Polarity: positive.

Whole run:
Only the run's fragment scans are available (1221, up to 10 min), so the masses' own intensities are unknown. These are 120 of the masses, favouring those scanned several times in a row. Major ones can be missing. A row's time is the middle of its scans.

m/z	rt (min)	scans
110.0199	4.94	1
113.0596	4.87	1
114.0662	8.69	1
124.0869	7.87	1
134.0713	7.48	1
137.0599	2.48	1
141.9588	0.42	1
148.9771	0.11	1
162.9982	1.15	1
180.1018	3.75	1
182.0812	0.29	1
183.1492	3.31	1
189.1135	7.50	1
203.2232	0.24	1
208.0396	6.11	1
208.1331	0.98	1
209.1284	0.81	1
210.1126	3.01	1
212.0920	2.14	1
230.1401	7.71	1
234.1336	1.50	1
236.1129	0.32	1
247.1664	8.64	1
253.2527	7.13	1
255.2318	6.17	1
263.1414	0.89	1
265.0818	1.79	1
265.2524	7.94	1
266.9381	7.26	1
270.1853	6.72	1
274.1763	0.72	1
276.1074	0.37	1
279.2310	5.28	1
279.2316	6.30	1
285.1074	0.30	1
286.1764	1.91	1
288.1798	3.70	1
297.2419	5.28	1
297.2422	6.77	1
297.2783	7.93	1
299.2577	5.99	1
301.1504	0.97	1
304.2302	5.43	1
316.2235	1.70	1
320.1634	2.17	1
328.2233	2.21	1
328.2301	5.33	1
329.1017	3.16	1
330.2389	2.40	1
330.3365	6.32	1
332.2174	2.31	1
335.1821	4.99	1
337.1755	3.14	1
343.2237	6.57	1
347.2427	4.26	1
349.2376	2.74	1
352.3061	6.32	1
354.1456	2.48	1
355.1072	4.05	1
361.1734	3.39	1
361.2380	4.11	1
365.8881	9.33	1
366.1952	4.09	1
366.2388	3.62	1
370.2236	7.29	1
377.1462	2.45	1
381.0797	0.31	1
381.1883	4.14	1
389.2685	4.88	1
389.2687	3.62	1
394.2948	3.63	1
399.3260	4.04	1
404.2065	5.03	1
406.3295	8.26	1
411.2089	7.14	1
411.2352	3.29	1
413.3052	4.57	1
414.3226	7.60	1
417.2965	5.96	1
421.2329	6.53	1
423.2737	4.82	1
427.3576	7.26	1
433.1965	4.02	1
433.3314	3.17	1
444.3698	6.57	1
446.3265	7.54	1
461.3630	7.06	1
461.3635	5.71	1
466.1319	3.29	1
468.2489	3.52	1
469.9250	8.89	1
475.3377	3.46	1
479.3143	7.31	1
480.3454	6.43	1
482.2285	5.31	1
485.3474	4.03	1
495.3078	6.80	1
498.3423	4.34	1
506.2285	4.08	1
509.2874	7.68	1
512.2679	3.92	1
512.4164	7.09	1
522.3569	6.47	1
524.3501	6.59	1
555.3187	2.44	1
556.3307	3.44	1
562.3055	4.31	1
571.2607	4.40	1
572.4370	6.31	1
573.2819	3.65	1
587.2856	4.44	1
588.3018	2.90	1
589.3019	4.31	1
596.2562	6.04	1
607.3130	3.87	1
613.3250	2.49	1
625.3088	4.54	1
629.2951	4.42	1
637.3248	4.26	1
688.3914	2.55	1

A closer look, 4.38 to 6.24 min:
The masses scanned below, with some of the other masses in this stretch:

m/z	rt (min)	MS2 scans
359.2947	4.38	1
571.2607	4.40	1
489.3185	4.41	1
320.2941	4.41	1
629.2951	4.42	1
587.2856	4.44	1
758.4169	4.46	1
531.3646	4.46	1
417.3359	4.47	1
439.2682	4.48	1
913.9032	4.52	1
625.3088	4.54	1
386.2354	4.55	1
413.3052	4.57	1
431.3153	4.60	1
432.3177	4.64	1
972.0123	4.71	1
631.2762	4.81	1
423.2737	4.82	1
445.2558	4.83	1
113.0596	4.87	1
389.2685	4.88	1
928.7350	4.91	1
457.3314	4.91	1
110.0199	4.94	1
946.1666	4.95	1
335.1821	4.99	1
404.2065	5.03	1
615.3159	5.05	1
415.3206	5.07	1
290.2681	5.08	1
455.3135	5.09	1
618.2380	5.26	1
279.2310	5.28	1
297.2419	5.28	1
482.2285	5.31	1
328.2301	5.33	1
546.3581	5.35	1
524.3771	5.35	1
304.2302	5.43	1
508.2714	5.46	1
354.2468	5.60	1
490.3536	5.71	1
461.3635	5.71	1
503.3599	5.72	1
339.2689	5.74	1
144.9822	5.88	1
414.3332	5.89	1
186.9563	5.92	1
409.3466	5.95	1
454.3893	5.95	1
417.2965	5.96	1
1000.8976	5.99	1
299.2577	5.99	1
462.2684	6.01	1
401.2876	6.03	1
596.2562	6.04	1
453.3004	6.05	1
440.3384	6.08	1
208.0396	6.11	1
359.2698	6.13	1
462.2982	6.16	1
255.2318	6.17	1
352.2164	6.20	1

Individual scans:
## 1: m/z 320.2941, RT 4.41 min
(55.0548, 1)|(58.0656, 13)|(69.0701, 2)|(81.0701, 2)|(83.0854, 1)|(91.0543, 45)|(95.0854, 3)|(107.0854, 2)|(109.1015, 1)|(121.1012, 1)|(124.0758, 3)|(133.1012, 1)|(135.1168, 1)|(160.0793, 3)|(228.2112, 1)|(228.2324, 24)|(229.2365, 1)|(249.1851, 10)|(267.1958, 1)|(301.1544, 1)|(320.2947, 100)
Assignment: C21H38NO+; most likely C21H38NO as [M]+. No structure assigned. Likely class: Benzene and substituted derivatives.
Candidates for C21H38NO [M]+, with the chance of each: benzyl-(12-hydroxydodecyl)-dimethylazanium, C[N+](C)(CCCCCCCCCCCCO)Cc1ccccc1 (49%) | benzyl-(11-hydroxydodecyl)-dimethylazanium, CC(O)CCCCCCCCCC[N+](C)(C)Cc1ccccc1 (8%) | benzyl-(2-hydroxydodecyl)-dimethylazanium, CCCCCCCCCCC(O)C[N+](C)(C)Cc1ccccc1 (5%) | not listed (38%)
Peak assignments: 58.0656: C3H8N+ | 81.0701: C6H9+ | 91.0543: C7H7+ | 95.0854: C7H11+ | 124.0758: C7H10NO+ | 228.2324: C14H30NO+ (loss of C7H8) | 320.2947: precursor

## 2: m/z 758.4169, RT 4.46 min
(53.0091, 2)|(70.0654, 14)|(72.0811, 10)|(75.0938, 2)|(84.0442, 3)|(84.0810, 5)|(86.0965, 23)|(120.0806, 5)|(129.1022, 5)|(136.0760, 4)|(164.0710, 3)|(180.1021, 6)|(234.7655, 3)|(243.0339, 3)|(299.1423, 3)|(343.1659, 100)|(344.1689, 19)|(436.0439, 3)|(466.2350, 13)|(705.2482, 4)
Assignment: Low-mass fragments fit 129.1022 C6H13N2O+, 120.0806 C8H10N+, 86.0965 C5H12N+, 84.0810 C5H10N+, 72.0811 C4H10N+, 70.0654 C4H8N+. Often a marker: 86.0965 (leucine or isoleucine immonium); isomers are possible. No confident formula. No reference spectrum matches.

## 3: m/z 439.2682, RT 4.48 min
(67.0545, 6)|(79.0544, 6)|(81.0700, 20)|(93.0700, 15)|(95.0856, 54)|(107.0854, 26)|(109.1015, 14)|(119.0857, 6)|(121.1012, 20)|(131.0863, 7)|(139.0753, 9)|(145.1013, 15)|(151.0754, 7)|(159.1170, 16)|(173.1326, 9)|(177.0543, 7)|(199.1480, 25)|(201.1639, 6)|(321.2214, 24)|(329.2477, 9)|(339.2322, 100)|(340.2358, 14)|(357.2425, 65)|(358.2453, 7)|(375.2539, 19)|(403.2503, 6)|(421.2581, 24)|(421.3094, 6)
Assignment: C24H39O7+; most likely C24H38O7 as [M+H]+. No structure assigned.
Peak assignments: 67.0545: C5H7+ | 79.0544: C6H7+ | 81.0700: C6H9+ | 93.0700: C7H9+ | 95.0856: C7H11+ | 107.0854: C8H11+ | 109.1015: C8H13+ | 119.0857: C9H11+ | 121.1012: C9H13+ | 131.0863: C10H11+ | 139.0753: C8H11O2+ | 145.1013: C11H13+ | 151.0754: C9H11O2+ | 159.1170: C12H15+ | 173.1326: C13H17+ | 177.0543: C10H9O3+ | 199.1480: C15H19+ | 201.1639: C15H21+ | 321.2214: C23H29O+ | 329.2477: C22H33O2+ | 339.2322: C23H31O2+ | 357.2425: C23H33O3+ | 375.2539: C23H35O4+ (loss of CH2O2 + H2O) | 421.2581: C24H37O6+ (loss of H2O)

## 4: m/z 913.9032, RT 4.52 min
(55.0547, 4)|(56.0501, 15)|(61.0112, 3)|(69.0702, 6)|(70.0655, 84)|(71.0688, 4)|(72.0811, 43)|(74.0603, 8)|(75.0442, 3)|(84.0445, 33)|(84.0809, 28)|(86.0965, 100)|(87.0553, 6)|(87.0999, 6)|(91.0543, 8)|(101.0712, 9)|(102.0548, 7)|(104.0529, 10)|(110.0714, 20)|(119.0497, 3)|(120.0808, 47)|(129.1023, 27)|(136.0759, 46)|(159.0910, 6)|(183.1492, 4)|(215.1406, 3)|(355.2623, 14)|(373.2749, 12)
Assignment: Low-mass fragments fit 136.0759 C8H10NO+, 129.1023 C6H13N2O+, 120.0808 C8H10N+, 110.0714 C5H8N3+, 102.0548 C4H8NO2+, 101.0712 C4H9N2O+, 91.0543 C7H7+, 87.0553 C3H7N2O+, 86.0965 C5H12N+, 84.0809 C5H10N+, 84.0445 C4H6NO+, 74.0603 C3H8NO+, 72.0811 C4H10N+, 70.0655 C4H8N+, 69.0702 C5H9+, 56.0501 C3H6N+. Often a marker: 136.0759 (tyrosine immonium), 120.0808 (phenylalanine immonium), 110.0714 (histidine immonium); isomers are possible. No confident formula. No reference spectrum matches.

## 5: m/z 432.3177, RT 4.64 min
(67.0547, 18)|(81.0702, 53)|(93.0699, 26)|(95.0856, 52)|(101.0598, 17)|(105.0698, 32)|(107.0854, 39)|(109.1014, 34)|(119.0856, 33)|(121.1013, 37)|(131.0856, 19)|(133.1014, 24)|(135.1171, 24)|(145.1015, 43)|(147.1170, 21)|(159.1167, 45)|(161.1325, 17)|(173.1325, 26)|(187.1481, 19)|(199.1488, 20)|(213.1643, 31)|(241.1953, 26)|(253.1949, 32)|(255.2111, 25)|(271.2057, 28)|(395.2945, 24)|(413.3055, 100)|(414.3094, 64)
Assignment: Best ion formula, uncertain: C27H43O4+. What was isolated is the M+1 isotope of that ion.

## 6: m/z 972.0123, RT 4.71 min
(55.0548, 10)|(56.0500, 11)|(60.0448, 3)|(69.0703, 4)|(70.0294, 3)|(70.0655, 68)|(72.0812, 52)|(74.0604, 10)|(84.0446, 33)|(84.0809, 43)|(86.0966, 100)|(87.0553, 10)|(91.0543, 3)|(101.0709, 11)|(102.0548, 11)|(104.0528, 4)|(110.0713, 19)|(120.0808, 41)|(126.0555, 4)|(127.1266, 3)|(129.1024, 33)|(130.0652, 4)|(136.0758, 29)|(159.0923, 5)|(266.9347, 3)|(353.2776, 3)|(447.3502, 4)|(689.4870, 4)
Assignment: Low-mass fragments fit 159.0923 C10H11N2+, 136.0758 C8H10NO+, 129.1024 C6H13N2O+, 120.0808 C8H10N+, 110.0713 C5H8N3+, 102.0548 C4H8NO2+, 101.0709 C4H9N2O+, 87.0553 C3H7N2O+, 86.0966 C5H12N+, 84.0809 C5H10N+, 84.0446 C4H6NO+, 74.0604 C3H8NO+, 72.0812 C4H10N+, 70.0655 C4H8N+, 56.0500 C3H6N+, 55.0548 C4H7+. Often a marker: 136.0758 (tyrosine immonium), 120.0808 (phenylalanine immonium), 110.0713 (histidine immonium); isomers are possible. No confident formula. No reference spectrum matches.

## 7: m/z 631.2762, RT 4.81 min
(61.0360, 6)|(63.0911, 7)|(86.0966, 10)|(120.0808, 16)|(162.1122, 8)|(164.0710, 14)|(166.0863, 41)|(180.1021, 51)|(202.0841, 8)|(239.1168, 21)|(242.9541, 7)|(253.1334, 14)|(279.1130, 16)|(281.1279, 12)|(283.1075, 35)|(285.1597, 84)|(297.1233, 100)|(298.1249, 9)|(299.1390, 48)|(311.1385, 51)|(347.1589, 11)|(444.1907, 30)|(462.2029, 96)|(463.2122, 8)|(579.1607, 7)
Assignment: Low-mass fragments fit 120.0808 C8H10N+, 86.0966 C5H12N+. Often a marker: 120.0808 (phenylalanine immonium); isomers are possible. No confident formula. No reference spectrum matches.

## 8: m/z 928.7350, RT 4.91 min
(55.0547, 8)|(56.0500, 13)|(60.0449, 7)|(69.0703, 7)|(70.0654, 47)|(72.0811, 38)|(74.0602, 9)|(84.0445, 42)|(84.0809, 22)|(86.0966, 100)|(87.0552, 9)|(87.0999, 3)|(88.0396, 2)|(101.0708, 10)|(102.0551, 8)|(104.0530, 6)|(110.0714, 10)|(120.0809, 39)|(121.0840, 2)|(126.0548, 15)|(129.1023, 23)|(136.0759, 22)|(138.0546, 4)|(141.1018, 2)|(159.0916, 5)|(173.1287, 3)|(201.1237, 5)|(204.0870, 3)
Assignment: Low-mass fragments fit 159.0916 C10H11N2+, 136.0759 C8H10NO+, 129.1023 C6H13N2O+, 120.0809 C8H10N+, 110.0714 C5H8N3+, 102.0551 C4H8NO2+, 101.0708 C4H9N2O+, 87.0552 C3H7N2O+, 86.0966 C5H12N+, 84.0809 C5H10N+, 84.0445 C4H6NO+, 74.0602 C3H8NO+, 72.0811 C4H10N+, 70.0654 C4H8N+, 69.0703 C5H9+, 60.0449 C2H6NO+, 56.0500 C3H6N+, 55.0547 C4H7+. Often a marker: 136.0759 (tyrosine immonium), 120.0809 (phenylalanine immonium), 86.0966 (leucine or isoleucine immonium); isomers are possible. No confident formula. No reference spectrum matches.

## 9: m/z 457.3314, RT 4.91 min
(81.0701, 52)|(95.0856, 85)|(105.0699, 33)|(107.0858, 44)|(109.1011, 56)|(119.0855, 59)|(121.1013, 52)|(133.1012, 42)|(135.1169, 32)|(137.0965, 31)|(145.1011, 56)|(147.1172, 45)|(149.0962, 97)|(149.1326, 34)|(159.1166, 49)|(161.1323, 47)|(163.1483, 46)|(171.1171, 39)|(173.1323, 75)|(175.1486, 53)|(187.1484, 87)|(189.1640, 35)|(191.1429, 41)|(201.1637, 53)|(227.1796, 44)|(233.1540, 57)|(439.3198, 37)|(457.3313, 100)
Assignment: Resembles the [M+H-H2O]+ spectrum of Asiatic Acid (CC1CCC2(C(=O)O)CCC3(C)C(=CCC4C5(C)CC(O)C(O)C(C)(CO)C5CCC43C)C2C1C, m/z 471.3469); the precursor differs by -CH2. Ion formula C29H45O4+. Treat the relationship as a lead only.
Peak assignments: 81.0701: C6H9+ | 95.0856: C7H11+ | 105.0699: C8H9+ | 107.0858: C8H11+ | 109.1011: C8H13+ | 119.0855: C9H11+ | 121.1013: C9H13+ | 133.1012: C10H13+ | 135.1169: C10H15+ | 145.1011: C11H13+ | 147.1172: C11H15+ | 149.1326: C11H17+ | 159.1166: C12H15+ | 161.1323: C12H17+ | 163.1483: C12H19+ | 171.1171: C13H15+ | 173.1323: C13H17+ | 175.1486: C13H19+ | 187.1484: C14H19+ | 189.1640: C14H21+ | 191.1429: C13H19O+ | 201.1637: C15H21+ | 233.1540: C15H21O2+ | 439.3198: C29H43O3+ (loss of H2O) | 457.3313: precursor

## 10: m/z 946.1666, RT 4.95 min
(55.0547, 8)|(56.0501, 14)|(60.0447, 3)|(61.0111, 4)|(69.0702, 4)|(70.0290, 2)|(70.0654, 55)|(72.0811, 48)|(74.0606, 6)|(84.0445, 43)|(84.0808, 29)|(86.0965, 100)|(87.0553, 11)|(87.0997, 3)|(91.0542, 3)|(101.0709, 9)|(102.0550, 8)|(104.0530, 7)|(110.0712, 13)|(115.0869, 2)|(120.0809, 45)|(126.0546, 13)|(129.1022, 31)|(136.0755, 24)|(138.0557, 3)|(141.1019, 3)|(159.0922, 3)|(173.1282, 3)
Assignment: Low-mass fragments fit 129.1022 C6H13N2O+, 120.0809 C8H10N+, 110.0712 C5H8N3+, 102.0550 C4H8NO2+, 101.0709 C4H9N2O+, 87.0553 C3H7N2O+, 86.0965 C5H12N+, 84.0808 C5H10N+, 84.0445 C4H6NO+, 74.0606 C3H8NO+, 72.0811 C4H10N+, 70.0654 C4H8N+, 56.0501 C3H6N+, 55.0547 C4H7+. Often a marker: 120.0809 (phenylalanine immonium), 86.0965 (leucine or isoleucine immonium), 84.0808 (lysine or pipecolate immonium); isomers are possible. No confident formula. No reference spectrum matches.

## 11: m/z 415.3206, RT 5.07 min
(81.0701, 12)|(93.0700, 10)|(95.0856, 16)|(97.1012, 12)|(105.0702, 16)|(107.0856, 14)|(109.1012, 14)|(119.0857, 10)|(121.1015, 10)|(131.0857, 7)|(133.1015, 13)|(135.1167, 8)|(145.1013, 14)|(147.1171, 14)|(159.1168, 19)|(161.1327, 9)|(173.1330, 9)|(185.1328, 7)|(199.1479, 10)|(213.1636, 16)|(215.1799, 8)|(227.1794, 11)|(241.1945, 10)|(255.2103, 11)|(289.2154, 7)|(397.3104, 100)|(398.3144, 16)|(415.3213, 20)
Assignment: Level 2: trihydroxycholestanoic acid | C27H46O5 | [M+H-2H2O]+ | CC(CCCC(C)C1CCC2C3C(O)CC4CC(O)CCC4(C)C3CC(O)C12C)C(=O)O. Belongs to Steroids and steroid derivatives.
Peak assignments: 95.0856: C7H11+ | 105.0702: C8H9+ | 107.0856: C8H11+ | 109.1012: C8H13+ | 119.0857: C9H11+ | 121.1015: C9H13+ | 131.0857: C10H11+ | 133.1015: C10H13+ | 135.1167: C10H15+ | 145.1013: C11H13+ | 147.1171: C11H15+ | 159.1168: C12H15+ | 161.1327: C12H17+ | 173.1330: C13H17+ | 185.1328: C14H17+ | 199.1479: C15H19+ | 213.1636: C16H21+ | 215.1799: C16H23+ | 227.1794: C17H23+ | 241.1945: C18H25+ | 255.2103: C19H27+ | 289.2154: C19H29O2+ | 397.3104: C27H41O2+ (loss of H2O) | 415.3213: precursor

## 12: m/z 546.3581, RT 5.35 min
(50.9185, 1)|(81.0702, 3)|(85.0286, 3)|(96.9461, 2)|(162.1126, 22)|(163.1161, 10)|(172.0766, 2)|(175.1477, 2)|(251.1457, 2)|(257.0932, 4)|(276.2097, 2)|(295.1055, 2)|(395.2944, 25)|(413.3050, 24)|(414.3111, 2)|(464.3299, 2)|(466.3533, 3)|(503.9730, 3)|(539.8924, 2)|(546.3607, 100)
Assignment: C30H53NNaO4S+; most likely C30H53NO4S as [M+Na]+. No structure assigned. Likely class: Steroids and steroid derivatives. Another ion of the same compound would help confirm this.
Peak assignments: 81.0702: C6H9+ | 85.0286: C4H5O2+ | 162.1126: C7H16NO3+ | 175.1477: C13H19+ | 251.1457: C15H23OS+ | 546.3607: precursor

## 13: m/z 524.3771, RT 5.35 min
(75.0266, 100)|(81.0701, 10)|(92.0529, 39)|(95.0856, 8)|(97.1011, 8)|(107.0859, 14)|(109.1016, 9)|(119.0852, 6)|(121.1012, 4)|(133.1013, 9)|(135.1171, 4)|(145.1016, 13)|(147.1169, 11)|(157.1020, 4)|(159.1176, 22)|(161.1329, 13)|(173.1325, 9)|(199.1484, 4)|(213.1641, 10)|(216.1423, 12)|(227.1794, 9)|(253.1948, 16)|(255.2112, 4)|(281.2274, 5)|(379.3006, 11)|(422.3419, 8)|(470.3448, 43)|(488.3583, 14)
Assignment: Comes out with scan 12, and together they fit one molecule, C30H53NO4S, as [M+Na]+ there and [M+H]+ here. So this ion is probably C30H54NO4S+.
Candidates for C30H53NO4S [M+H]+, with the chance of each: CSCCNC(=O)C(C)CCCC(C)C1CCC2C3C(O)CC4CC(O)CCC4(C)C3CC(O)C12C (in silico) (22%) | not listed (78%)
Peak assignments: 75.0266: C3H7S+ | 81.0701: C6H9+ | 92.0529: C3H10NS+ | 95.0856: C7H11+ | 97.1011: C7H13+ | 107.0859: C8H11+ | 109.1016: C8H13+ | 119.0852: C9H11+ | 121.1012: C9H13+ | 133.1013: C10H13+ | 135.1171: C10H15+ | 145.1016: C11H13+ | 147.1169: C11H15+ | 157.1020: C12H13+ | 159.1176: C12H15+ | 161.1329: C12H17+ | 173.1325: C13H17+ | 199.1484: C15H19+ | 213.1641: C16H21+ | 216.1423: C11H22NOS+ | 227.1794: C17H23+ | 253.1948: C19H25+ | 255.2112: C19H27+ | 281.2274: C21H29+ | 379.3006: C27H39O+ | 422.3419: C29H44NO+ | 470.3448: C30H48NOS+ (loss of 3 H2O) | 488.3583: C30H50NO2S+ (loss of 2 H2O)

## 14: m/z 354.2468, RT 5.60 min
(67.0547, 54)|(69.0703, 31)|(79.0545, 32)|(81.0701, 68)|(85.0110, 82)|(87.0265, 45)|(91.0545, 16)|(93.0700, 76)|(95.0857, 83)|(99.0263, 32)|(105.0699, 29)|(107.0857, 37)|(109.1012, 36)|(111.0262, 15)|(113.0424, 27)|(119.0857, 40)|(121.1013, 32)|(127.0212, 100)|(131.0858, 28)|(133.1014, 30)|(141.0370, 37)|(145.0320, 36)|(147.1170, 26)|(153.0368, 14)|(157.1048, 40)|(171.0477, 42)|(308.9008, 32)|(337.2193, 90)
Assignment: Formula candidates: C20H36NO2S+ 0.89. Under C20H36NO2S+: peaks explained: 337.2193 C20H33O2S+, 171.0477 C8H11O2S+, 157.1048 C9H17S+, 153.0368 C8H9OS+, 147.1170 C11H15+, 145.0320 C6H9O2S+, 141.0370 C7H9OS+, 133.1014 C10H13+, 131.0858 C10H11+, 127.0212 C6H7OS+, 121.1013 C9H13+, 119.0857 C9H11+, 113.0424 C6H9S+, 111.0262 C6H7S+, 109.1012 C8H13+, 107.0857 C8H11+, 105.0699 C8H9+, 99.0263 C5H7S+, 95.0857 C7H11+, 93.0700 C7H9+, 91.0545 C7H7+, 87.0265 C4H7S+, 85.0110 C4H5S+, 81.0701 C6H9+, 79.0545 C6H7+, 69.0703 C5H9+, 67.0547 C5H7+. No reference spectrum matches.

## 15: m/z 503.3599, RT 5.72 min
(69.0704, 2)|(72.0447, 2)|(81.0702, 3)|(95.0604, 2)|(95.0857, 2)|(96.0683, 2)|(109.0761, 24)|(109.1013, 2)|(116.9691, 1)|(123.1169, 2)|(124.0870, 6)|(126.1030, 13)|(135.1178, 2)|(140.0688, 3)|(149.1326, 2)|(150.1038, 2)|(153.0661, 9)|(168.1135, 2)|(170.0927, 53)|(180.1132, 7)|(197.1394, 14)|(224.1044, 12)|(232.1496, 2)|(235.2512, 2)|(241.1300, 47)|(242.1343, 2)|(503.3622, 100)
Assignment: The ion is C28H47N4O4+.
Peak assignments: 72.0447: C3H6NO+ | 81.0702: C6H9+ | 109.0761: C6H9N2+ | 124.0870: C6H10N3+ | 126.1030: C6H12N3+ | 153.0661: C7H9N2O2+ | 170.0927: C7H12N3O2+ | 180.1132: C9H14N3O+ | 197.1394: C9H17N4O+ | 224.1044: C12H16O4+• | 241.1300: C10H17N4O3+ | 503.3622: precursor

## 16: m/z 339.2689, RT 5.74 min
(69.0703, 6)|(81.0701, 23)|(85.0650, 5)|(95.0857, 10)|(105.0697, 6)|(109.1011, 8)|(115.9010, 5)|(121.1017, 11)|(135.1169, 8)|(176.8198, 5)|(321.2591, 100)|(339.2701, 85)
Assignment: Best ion formula, uncertain: C24H35O+.
Peak assignments: 69.0703: C5H9+ | 81.0701: C6H9+ | 85.0650: C5H9O+ | 95.0857: C7H11+ | 105.0697: C8H9+ | 109.1011: C8H13+ | 121.1017: C9H13+ | 135.1169: C10H15+ | 321.2591: C24H33+ (loss of H2O) | 339.2701: precursor

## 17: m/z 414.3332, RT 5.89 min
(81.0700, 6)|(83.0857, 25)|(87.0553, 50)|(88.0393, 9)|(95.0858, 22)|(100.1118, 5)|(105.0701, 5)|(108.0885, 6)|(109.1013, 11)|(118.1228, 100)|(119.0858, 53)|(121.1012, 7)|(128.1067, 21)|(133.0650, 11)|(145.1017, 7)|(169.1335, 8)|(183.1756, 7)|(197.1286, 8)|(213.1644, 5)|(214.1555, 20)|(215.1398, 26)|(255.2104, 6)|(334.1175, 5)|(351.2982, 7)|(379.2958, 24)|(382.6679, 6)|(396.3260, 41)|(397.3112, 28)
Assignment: C22H44N3O4+; most likely C22H43N3O4 as [M+H]+. No structure assigned. Likely class: Carboxylic acids and derivatives.
Peak assignments: 81.0700: C6H9+ | 83.0857: C6H11+ | 87.0553: C3H7N2O+ | 88.0393: C3H6NO2+ | 95.0858: C7H11+ | 100.1118: C6H14N+ | 105.0701: C8H9+ | 109.1013: C8H13+ | 118.1228: C6H16NO+ | 119.0858: C9H11+ | 121.1012: C9H13+ | 128.1067: C7H14NO+ | 133.0650: C9H9O+ | 145.1017: C11H13+ | 169.1335: C9H17N2O+ | 197.1286: C10H17N2O2+ | 213.1644: C16H21+ | 214.1555: C10H20N3O2+ | 215.1398: C10H19N2O3+ | 255.2104: C19H27+ | 379.2958: C22H39N2O3+ (loss of H2O + NH3)

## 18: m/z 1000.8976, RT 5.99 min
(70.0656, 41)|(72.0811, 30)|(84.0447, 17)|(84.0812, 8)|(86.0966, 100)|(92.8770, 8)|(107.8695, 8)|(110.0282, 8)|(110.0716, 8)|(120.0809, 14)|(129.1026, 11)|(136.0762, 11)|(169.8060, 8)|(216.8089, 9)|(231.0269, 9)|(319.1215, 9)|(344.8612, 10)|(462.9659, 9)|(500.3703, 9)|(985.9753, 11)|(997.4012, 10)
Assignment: Low-mass fragments fit 136.0762 C8H10NO+, 129.1026 C6H13N2O+, 120.0809 C8H10N+, 110.0716 C5H8N3+, 86.0966 C5H12N+, 84.0812 C5H10N+, 84.0447 C4H6NO+, 72.0811 C4H10N+, 70.0656 C4H8N+. Often a marker: 86.0966 (leucine or isoleucine immonium), 84.0447 (glutamate or glutamine fragment), 70.0656 (proline immonium); isomers are possible. No confident formula. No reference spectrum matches.

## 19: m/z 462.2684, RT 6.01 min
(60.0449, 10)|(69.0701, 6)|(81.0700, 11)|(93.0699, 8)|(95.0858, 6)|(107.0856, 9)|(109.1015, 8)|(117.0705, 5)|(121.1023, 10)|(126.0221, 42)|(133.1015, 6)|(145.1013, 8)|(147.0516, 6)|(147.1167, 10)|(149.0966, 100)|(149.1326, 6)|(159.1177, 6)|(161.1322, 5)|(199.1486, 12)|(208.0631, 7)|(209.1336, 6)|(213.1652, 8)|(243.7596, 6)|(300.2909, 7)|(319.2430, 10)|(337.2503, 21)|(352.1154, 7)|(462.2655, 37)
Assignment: Best ion formula, uncertain: C26H40NO4S+.
Peak assignments: 60.0449: C2H6NO+ | 69.0701: C5H9+ | 81.0700: C6H9+ | 93.0699: C7H9+ | 95.0858: C7H11+ | 107.0856: C8H11+ | 109.1015: C8H13+ | 117.0705: C9H9+ | 121.1023: C9H13+ | 126.0221: C2H8NO3S+ | 133.1015: C10H13+ | 145.1013: C11H13+ | 147.1167: C11H15+ | 149.0966: C10H13O+ | 149.1326: C11H17+ | 159.1177: C12H15+ | 161.1322: C12H17+ | 199.1486: C15H19+ | 208.0631: C7H14NO4S+ | 209.1336: C16H17+ | 319.2430: C24H31+ | 462.2655: precursor

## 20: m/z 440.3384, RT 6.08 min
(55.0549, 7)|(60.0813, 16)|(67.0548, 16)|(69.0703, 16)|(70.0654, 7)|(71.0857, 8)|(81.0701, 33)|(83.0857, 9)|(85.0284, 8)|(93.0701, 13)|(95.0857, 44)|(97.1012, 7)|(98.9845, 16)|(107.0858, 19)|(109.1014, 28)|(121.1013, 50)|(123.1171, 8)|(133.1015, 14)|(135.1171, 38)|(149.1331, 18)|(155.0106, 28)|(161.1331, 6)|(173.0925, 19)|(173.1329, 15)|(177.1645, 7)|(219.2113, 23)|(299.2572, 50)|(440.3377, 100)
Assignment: The ion is C25H46NO5+.
Candidates for C25H45NO5 [M+H]+, with the chance of each: CCCCCC=CCC=CCCCCCC(O)CC(=O)OC(CCC(=O)[O-])[N+](C)(C)C (in silico) (9%) | not listed (91%)
Peak assignments: 55.0549: C4H7+ | 60.0813: C3H10N+ | 67.0548: C5H7+ | 69.0703: C5H9+ | 70.0654: C4H8N+ | 71.0857: C5H11+ | 81.0701: C6H9+ | 83.0857: C6H11+ | 85.0284: C4H5O2+ | 93.0701: C7H9+ | 95.0857: C7H11+ | 97.1012: C7H13+ | 107.0858: C8H11+ | 109.1014: C8H13+ | 121.1013: C9H13+ | 123.1171: C9H15+ | 133.1015: C10H13+ | 135.1171: C10H15+ | 149.1331: C11H17+ | 161.1331: C12H17+ | 173.1329: C13H17+ | 177.1645: C13H21+ | 219.2113: C16H27+ | 299.2572: C18H35O3+ | 440.3377: precursor

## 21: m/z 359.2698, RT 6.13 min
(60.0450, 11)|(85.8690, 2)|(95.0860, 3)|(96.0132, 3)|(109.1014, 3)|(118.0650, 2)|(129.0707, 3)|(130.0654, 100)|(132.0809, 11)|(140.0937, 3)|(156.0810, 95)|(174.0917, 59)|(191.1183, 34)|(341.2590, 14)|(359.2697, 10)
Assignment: C22H35N2O2+; most likely C22H34N2O2 as [M+H]+. No structure assigned. Likely class: Indoles and derivatives.
Candidates for C22H34N2O2 [M+H]+, with the chance of each: CCCCCCCCCCC(=O)NC(CO)Cc1c[nH]c2ccccc12 (in silico) (21%) | not listed (79%)
Peak assignments: 60.0450: C2H6NO+ | 130.0654: C9H8N+ | 132.0809: C9H10N+ | 156.0810: C11H10N+ | 174.0917: C11H12NO+ | 191.1183: C11H15N2O+ | 341.2590: C22H33N2O+ (loss of H2O) | 359.2697: precursor

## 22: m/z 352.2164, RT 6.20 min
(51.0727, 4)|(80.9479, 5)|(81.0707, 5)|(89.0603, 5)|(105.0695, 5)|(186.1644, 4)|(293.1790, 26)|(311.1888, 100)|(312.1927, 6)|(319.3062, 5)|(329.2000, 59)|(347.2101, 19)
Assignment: Low-mass fragments fit 105.0695 C8H9+, 89.0603 C4H9O2+. No confident formula. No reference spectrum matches.

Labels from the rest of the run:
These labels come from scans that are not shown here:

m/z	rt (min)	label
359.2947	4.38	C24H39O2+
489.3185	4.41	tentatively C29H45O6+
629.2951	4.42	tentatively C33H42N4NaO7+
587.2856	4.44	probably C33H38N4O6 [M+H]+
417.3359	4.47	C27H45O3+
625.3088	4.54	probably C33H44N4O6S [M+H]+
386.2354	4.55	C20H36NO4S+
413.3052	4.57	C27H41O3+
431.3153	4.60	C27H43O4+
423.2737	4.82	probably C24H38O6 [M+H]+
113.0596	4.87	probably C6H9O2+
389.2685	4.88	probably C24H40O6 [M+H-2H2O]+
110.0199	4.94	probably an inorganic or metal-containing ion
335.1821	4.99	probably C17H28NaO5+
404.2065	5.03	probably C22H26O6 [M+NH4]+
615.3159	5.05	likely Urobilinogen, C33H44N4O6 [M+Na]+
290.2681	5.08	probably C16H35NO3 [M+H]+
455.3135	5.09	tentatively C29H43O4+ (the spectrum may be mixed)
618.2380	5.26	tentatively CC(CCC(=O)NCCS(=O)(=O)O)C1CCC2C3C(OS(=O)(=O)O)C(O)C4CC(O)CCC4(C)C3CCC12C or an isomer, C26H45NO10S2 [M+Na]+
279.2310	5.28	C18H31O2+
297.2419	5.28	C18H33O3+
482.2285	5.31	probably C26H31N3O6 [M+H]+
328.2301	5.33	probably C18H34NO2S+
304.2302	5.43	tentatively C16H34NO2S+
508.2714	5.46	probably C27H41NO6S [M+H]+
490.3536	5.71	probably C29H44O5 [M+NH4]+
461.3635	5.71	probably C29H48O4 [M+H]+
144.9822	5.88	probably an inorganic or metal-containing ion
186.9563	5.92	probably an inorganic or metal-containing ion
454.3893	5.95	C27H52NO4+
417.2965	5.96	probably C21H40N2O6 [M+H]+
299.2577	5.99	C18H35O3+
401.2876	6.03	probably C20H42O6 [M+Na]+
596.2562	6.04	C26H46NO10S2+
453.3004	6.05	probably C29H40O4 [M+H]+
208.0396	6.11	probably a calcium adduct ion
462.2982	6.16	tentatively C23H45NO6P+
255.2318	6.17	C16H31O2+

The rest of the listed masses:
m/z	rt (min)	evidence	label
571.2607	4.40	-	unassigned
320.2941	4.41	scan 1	probably C21H38NO [M]+
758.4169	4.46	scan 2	unassigned
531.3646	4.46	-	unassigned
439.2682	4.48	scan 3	probably C24H38O7 [M+H]+
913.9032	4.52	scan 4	unassigned
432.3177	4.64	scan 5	perhaps an isotope peak of C27H43O4+
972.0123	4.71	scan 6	unassigned
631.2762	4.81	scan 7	unassigned
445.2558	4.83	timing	probably [M+Na]+ of the molecule that gives 423.2737 (C24H38O6)
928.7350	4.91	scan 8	unassigned
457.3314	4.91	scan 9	C29H45O4+
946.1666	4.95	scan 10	unassigned
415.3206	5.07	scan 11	putatively trihydroxycholestanoic acid, C27H46O5 [M+H-2H2O]+
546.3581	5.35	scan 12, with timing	probably [M+Na]+ of the molecule that gives 524.3771 (C30H53NO4S)
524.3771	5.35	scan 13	probably C30H53NO4S [M+H]+
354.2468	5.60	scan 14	unassigned
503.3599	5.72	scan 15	C28H47N4O4+
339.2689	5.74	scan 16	tentatively C24H35O+
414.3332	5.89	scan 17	probably C22H43N3O4 [M+H]+
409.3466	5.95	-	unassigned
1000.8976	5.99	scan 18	unassigned
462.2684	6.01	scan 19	tentatively C26H40NO4S+
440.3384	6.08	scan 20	C25H46NO5+
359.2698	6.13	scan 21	probably C22H34N2O2 [M+H]+
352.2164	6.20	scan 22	unassigned

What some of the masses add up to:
- At 4.82 min, 2 masses probably come from one molecule, C24H38O6: 423.2737 [M+H]+ and 445.2558 [M+Na]+.
- At 5.35 min, 2 masses probably come from one molecule, C30H53NO4S: 524.3771 [M+H]+ and 546.3581 [M+Na]+.